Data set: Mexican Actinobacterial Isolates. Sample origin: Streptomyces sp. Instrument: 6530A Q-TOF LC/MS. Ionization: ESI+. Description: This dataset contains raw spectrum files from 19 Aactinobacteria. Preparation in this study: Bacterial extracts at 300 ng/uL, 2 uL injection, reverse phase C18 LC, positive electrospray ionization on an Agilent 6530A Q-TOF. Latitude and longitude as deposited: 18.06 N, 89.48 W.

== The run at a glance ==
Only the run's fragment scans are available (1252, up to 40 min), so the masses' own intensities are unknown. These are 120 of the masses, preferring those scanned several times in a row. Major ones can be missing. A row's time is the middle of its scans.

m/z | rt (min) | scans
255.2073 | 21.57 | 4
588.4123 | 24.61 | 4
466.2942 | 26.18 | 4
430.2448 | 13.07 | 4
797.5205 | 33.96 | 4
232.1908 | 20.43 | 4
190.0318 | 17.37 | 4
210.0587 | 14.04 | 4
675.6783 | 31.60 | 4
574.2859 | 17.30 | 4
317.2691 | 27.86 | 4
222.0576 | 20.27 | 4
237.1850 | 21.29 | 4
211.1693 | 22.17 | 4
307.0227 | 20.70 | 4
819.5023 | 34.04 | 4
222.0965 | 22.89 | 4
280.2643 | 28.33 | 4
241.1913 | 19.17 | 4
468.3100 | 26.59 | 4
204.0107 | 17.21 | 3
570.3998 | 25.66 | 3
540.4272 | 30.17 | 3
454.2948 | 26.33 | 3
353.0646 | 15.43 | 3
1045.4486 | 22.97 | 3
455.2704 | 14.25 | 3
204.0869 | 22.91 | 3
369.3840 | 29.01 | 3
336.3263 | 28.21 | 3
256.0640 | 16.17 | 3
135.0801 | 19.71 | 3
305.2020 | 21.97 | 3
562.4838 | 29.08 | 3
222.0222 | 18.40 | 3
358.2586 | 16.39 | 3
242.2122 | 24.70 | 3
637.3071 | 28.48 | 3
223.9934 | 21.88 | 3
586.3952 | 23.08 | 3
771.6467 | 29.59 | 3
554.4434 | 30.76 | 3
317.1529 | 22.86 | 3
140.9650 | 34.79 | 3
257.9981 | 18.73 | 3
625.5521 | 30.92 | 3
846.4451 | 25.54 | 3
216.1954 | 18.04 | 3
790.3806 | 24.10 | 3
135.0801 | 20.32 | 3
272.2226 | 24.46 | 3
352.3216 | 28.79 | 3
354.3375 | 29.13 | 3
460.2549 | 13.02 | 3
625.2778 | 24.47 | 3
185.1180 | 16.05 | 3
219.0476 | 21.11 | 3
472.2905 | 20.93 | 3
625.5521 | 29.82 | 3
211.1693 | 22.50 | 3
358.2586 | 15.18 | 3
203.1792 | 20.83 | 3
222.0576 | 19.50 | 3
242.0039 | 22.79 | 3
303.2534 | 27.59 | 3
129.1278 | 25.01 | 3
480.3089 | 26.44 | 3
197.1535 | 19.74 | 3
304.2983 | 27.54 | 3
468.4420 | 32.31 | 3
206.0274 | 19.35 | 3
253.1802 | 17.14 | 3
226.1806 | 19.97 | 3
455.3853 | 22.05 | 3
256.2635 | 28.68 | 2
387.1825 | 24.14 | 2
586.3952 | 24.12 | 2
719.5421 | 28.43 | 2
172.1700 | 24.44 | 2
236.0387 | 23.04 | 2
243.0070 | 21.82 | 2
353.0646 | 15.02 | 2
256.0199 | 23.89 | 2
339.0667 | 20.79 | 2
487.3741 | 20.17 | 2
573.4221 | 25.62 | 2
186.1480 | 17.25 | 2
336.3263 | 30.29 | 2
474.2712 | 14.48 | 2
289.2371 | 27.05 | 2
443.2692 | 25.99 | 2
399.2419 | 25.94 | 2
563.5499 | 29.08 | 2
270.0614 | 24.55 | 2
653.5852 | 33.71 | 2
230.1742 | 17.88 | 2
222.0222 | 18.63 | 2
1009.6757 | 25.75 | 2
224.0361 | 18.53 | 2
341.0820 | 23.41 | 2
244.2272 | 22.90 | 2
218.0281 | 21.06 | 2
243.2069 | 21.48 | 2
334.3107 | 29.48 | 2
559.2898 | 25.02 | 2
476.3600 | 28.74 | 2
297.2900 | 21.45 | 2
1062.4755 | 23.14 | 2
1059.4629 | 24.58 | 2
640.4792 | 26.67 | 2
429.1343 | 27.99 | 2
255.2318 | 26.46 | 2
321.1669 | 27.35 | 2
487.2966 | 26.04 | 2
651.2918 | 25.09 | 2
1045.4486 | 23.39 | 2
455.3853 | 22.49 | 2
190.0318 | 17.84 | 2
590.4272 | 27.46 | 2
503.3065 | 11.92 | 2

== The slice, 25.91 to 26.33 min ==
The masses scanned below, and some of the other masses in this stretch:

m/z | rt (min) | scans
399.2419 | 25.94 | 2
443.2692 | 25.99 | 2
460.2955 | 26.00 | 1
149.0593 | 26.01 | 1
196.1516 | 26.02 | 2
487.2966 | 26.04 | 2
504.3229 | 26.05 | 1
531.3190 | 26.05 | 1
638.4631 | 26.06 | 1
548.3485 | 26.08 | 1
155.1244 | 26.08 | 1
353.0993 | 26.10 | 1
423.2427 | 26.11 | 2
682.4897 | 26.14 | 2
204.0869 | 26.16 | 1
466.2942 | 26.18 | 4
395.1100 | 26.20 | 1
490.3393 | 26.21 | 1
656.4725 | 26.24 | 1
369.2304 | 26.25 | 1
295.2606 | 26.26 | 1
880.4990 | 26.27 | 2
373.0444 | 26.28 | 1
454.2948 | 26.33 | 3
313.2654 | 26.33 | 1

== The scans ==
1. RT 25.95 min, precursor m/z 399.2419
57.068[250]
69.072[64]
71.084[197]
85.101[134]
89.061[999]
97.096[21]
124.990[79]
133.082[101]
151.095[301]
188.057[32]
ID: [M+H]+ of C18H38O7S; a weak lead is 2-[2-(2-dodecoxyethoxy)ethoxy]ethyl hydrogen sulfate, CCCCCCCCCCCCOCCOCCOCCOS(=O)(=O)O or something close to it. Likely class: Organic sulfuric acids and derivatives.
Peaks: m/z 151.095 C6H15O4+; m/z 124.990 C2H5O4S+; m/z 89.061 C4H9O2+; m/z 85.101 C6H13+; m/z 71.084 C5H11+; m/z 69.072 C5H9+; m/z 57.068 C4H9+

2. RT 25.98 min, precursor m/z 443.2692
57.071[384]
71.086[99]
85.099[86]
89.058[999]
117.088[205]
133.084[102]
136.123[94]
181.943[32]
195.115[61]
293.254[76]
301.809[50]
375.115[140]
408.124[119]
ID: Small ions: 89.058 C4H9O2+, 85.099 C6H13+, 71.086 C5H11+, 57.071 C4H9+. Often a marker: 89.058 (polyethylene glycol unit); isomers are possible.

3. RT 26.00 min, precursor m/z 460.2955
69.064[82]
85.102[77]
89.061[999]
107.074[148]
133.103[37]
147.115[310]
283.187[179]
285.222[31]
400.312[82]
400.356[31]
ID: Small ions: 89.061 C4H9O2+, 85.102 C6H13+. Often a marker: 89.061 (polyethylene glycol unit); isomers are possible.

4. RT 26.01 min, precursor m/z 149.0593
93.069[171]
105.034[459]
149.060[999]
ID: Ion C9H9O2+, likely [M+H]+ of C9H8O2; structure open. This scan alone may not settle the call.
Peaks: m/z 149.060 precursor; m/z 105.034 C7H5O+ loss of C2H4O; m/z 93.069 C7H9+ loss of C2O2
Ranked candidates for C9H8O2 [M+H]+: Cinnamic acid, O=C(O)C=Cc1ccccc1, p=0.26; Vinyl benzoate, C=COC(=O)c1ccccc1, p=0.05; other, p=0.69

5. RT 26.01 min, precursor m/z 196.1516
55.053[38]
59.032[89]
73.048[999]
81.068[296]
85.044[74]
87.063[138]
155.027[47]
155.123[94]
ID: Likely siloxane background ion.

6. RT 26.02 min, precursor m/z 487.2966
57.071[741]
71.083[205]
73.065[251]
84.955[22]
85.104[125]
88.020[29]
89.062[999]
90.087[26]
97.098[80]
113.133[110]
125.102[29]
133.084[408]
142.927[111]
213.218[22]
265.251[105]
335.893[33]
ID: Small ions: 113.133 C8H17+, 57.071 C4H9+.

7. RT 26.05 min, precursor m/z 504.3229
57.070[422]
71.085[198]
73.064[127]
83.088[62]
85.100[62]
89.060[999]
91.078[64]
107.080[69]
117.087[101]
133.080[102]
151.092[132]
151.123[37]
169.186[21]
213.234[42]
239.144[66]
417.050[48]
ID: Best ion formula, uncertain: C22H50NO9S+. This scan alone may not settle the call.
Peaks: m/z 89.060 C4H9O2+; m/z 85.100 C6H13+; m/z 73.064 C4H9O+; m/z 71.085 C5H11+; m/z 57.070 C4H9+
Ranked candidates for C22H46O9S [M+NH4]+: C12-alkyl-5-ethoxy-sulfate, CCCCCCCCCCCCOCCOCCOCCOCCOCCOS(=O)(=O)O, p=0.41; other, p=0.59

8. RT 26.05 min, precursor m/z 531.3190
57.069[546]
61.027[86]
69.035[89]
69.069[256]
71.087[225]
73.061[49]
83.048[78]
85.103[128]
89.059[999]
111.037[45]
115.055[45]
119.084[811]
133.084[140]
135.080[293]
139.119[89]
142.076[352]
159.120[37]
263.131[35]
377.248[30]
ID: Composition C24H51O10S+; not identified further. This ion alone may not settle the call.
Peaks: m/z 135.080 C9H11O+; m/z 133.084 C6H13O3+; m/z 119.084 C9H11+; m/z 115.055 C9H7+; m/z 89.059 C4H9O2+; m/z 85.103 C6H13+; m/z 83.048 C5H7O+; m/z 71.087 C5H11+; m/z 69.069 C5H9+; m/z 69.035 C4H5O+; m/z 61.027 C2H5O2+; m/z 57.069 C4H9+

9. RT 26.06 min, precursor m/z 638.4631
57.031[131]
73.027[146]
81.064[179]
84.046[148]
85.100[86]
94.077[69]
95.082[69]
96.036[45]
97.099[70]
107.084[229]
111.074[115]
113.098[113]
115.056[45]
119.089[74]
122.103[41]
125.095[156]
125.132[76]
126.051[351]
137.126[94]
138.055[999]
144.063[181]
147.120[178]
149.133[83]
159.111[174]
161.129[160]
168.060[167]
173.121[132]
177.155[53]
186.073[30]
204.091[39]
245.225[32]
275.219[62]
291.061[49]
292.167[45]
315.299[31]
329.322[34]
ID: Small ions: 125.132 C9H17+, 113.098 C7H13O+, 85.100 C6H13+, 73.027 C3H5O2+.

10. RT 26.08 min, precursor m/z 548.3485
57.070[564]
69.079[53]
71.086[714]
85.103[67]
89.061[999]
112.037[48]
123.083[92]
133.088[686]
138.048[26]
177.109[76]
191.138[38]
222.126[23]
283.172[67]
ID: Composition C24H54NO10S+; not identified further.
Peaks: m/z 89.061 C4H9O2+; m/z 85.103 C6H13+; m/z 71.086 C5H11+; m/z 57.070 C4H9+

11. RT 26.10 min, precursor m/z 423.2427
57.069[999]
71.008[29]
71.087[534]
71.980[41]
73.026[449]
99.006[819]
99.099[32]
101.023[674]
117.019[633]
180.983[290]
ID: [M+H]+ of C20H38O7S; a weak lead is Docusate, CCCCC(CC)COC(=O)CC(C(=O)OCC(CC)CCCC)S(=O)(=O)O or something close to it. Likely class: Fatty Acyls.
Peaks: m/z 117.019 C4H5O4+; m/z 101.023 C4H5O3+; m/z 99.006 C4H3O3+; m/z 71.087 C5H11+; m/z 57.069 C4H9+
Ranked candidates for C20H38O7S [M+H]+: Docusate, CCCCC(CC)COC(=O)CC(C(=O)OCC(CC)CCCC)S(=O)(=O)O, p=0.43; 1,4-dioctoxy-1,4-dioxobutane-2-sulfonic acid, CCCCCCCCOC(=O)CC(C(=O)OCCCCCCCC)S(=O)(=O)O, p=0.14; 3,4-bis(2-ethylhexoxy)-1,4-dioxobutane-1-sulfonic acid, CCCCC(CC)COC(=O)C(CC(=O)S(=O)(=O)O)OCC(CC)CCCC, p=0.05; 1,4-bis(6-methylheptoxy)-1,4-dioxobutane-2-sulfonic acid, CC(C)CCCCCOC(=O)CC(C(=O)OCCCCCC(C)C)S(=O)(=O)O, p=0.04; 1,4-di(octan-2-yloxy)-1,4-dioxobutane-2-sulfonic acid, CCCCCCC(C)OC(=O)CC(C(=O)OC(C)CCCCCC)S(=O)(=O)O, p=0.04; other, p=0.30

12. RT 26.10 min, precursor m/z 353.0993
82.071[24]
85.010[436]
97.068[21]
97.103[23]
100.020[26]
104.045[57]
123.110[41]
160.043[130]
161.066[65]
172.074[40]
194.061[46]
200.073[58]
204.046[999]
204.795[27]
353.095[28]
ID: Ion C16H21N2O3S2+, likely [M+H]+ of C16H20N2O3S2; structure open.
Peaks: m/z 353.095 precursor; m/z 204.046 C11H10NOS+ loss of C5H11NO2S; m/z 200.073 C9H14NO2S+ loss of C7H7NOS; m/z 172.074 C11H10NO+ loss of C5H11NO2S2; m/z 160.043 C6H10NO2S+ loss of C10H11NOS; m/z 85.010 C4H5S+
Ranked candidates for C16H20N2O3S2 [M+H]+: COC(=O)C1CSC(C2CSC(c3ccc(C)cc3O)=N2)N1C, p=0.46; Watasemycin B, CC1SC(c2ccccc2O)=NC1C1SCC(C)(C(=O)O)N1C, p=0.04; other, p=0.50

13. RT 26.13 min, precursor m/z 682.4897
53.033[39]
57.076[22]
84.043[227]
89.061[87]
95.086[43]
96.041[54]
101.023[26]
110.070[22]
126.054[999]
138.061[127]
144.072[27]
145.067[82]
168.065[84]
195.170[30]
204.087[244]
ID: Best ion formula, uncertain: C38H68NO9+.
Peaks: m/z 204.087 C8H14NO5+; m/z 168.065 C8H10NO3+; m/z 126.054 C6H8NO2+; m/z 95.086 C7H11+; m/z 84.043 C4H6NO+

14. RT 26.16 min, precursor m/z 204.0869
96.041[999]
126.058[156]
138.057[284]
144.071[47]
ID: Ion C8H14NO5+, likely [M+H]+ of C8H13NO5; structure open.

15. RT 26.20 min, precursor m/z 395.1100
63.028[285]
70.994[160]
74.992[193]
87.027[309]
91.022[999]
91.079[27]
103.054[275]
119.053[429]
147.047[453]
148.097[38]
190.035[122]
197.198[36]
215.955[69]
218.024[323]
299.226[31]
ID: Formula candidates: C18H23N2O4S2+ 0.15.

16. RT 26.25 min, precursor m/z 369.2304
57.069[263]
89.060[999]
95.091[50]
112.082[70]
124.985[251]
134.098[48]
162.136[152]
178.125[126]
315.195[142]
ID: [M+H]+ of C17H36O6S; a weak lead is 2-(2-tridecoxyethoxy)ethyl hydrogen sulfate, CCCCCCCCCCCCCOCCOCCOS(=O)(=O)O or something close to it. Likely class: Organic sulfuric acids and derivatives. This scan alone may not settle the call.
Peaks: m/z 315.195 C17H31O3S+ loss of 3 H2O; m/z 89.060 C4H9O2+; m/z 57.069 C4H9+

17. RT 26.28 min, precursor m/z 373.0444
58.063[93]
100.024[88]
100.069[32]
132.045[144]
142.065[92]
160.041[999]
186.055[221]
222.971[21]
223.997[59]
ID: Best ion formula, uncertain: C15H18ClN2O3S2+.
Peaks: m/z 223.997 C7H11ClNOS2+ loss of C8H7NO2; m/z 186.055 C11H8NO2+ loss of C4H10ClNOS2; m/z 142.065 C10H8N+; m/z 132.045 C8H6NO+

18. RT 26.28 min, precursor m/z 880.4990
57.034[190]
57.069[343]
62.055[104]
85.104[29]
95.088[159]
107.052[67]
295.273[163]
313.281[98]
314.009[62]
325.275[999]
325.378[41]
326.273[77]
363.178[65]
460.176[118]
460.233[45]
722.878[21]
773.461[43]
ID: Small ions: 57.069 C4H9+, 57.034 C3H5O+.

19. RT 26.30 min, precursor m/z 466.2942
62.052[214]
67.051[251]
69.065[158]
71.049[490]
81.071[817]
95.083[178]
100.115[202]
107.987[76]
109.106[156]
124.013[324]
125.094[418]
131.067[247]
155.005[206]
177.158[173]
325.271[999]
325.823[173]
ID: [M+H]+ of LPE 17:1, C22H44NO7P (rule-based lipid annotation).
Peaks: m/z 325.271 C20H37O3+ loss of C2H8NO4P; m/z 81.071 C6H9+; m/z 71.049 C4H7O+

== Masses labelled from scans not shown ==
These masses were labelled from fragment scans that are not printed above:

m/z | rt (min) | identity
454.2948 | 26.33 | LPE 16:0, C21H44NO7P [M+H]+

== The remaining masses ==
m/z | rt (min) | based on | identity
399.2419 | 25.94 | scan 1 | tentatively 2-[2-(2-dodecoxyethoxy)ethoxy]ethyl hydrogen sulfate or an isomer, C18H38O7S [M+H]+, usually a lab contaminant
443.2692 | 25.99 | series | likely a PEG-type polymer or detergent, in a series with steps of C2H4O
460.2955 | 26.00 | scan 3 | not assigned
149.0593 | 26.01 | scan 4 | probably C9H8O2 [M+H]+
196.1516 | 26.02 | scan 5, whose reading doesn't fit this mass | not assigned
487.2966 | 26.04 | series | likely a PEG-type polymer or detergent, in a series with steps of C2H4O
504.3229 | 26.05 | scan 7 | tentatively C22H50NO9S+
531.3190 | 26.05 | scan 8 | probably C24H51O10S+, in a PEG-type series, so probably a contaminant
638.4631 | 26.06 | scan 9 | not assigned
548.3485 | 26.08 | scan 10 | C24H54NO10S+
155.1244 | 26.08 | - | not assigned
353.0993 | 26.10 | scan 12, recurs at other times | probably C16H20N2O3S2 [M+H]+ (perhaps background, or a peak's tail)
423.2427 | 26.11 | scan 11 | tentatively Docusate or an isomer, C20H38O7S [M+H]+, usually a lab contaminant
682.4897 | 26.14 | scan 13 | tentatively C38H68NO9+
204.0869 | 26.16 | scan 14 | probably C8H13NO5 [M+H]+
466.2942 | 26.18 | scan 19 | LPE 17:1, C22H44NO7P [M+H]+
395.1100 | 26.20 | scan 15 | not assigned
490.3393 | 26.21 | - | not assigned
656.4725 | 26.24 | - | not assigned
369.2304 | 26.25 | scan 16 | tentatively 2-(2-tridecoxyethoxy)ethyl hydrogen sulfate or an isomer, C17H36O6S [M+H]+, usually a lab contaminant
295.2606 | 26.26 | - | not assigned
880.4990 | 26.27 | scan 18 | not assigned
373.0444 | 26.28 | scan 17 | tentatively C15H18ClN2O3S2+
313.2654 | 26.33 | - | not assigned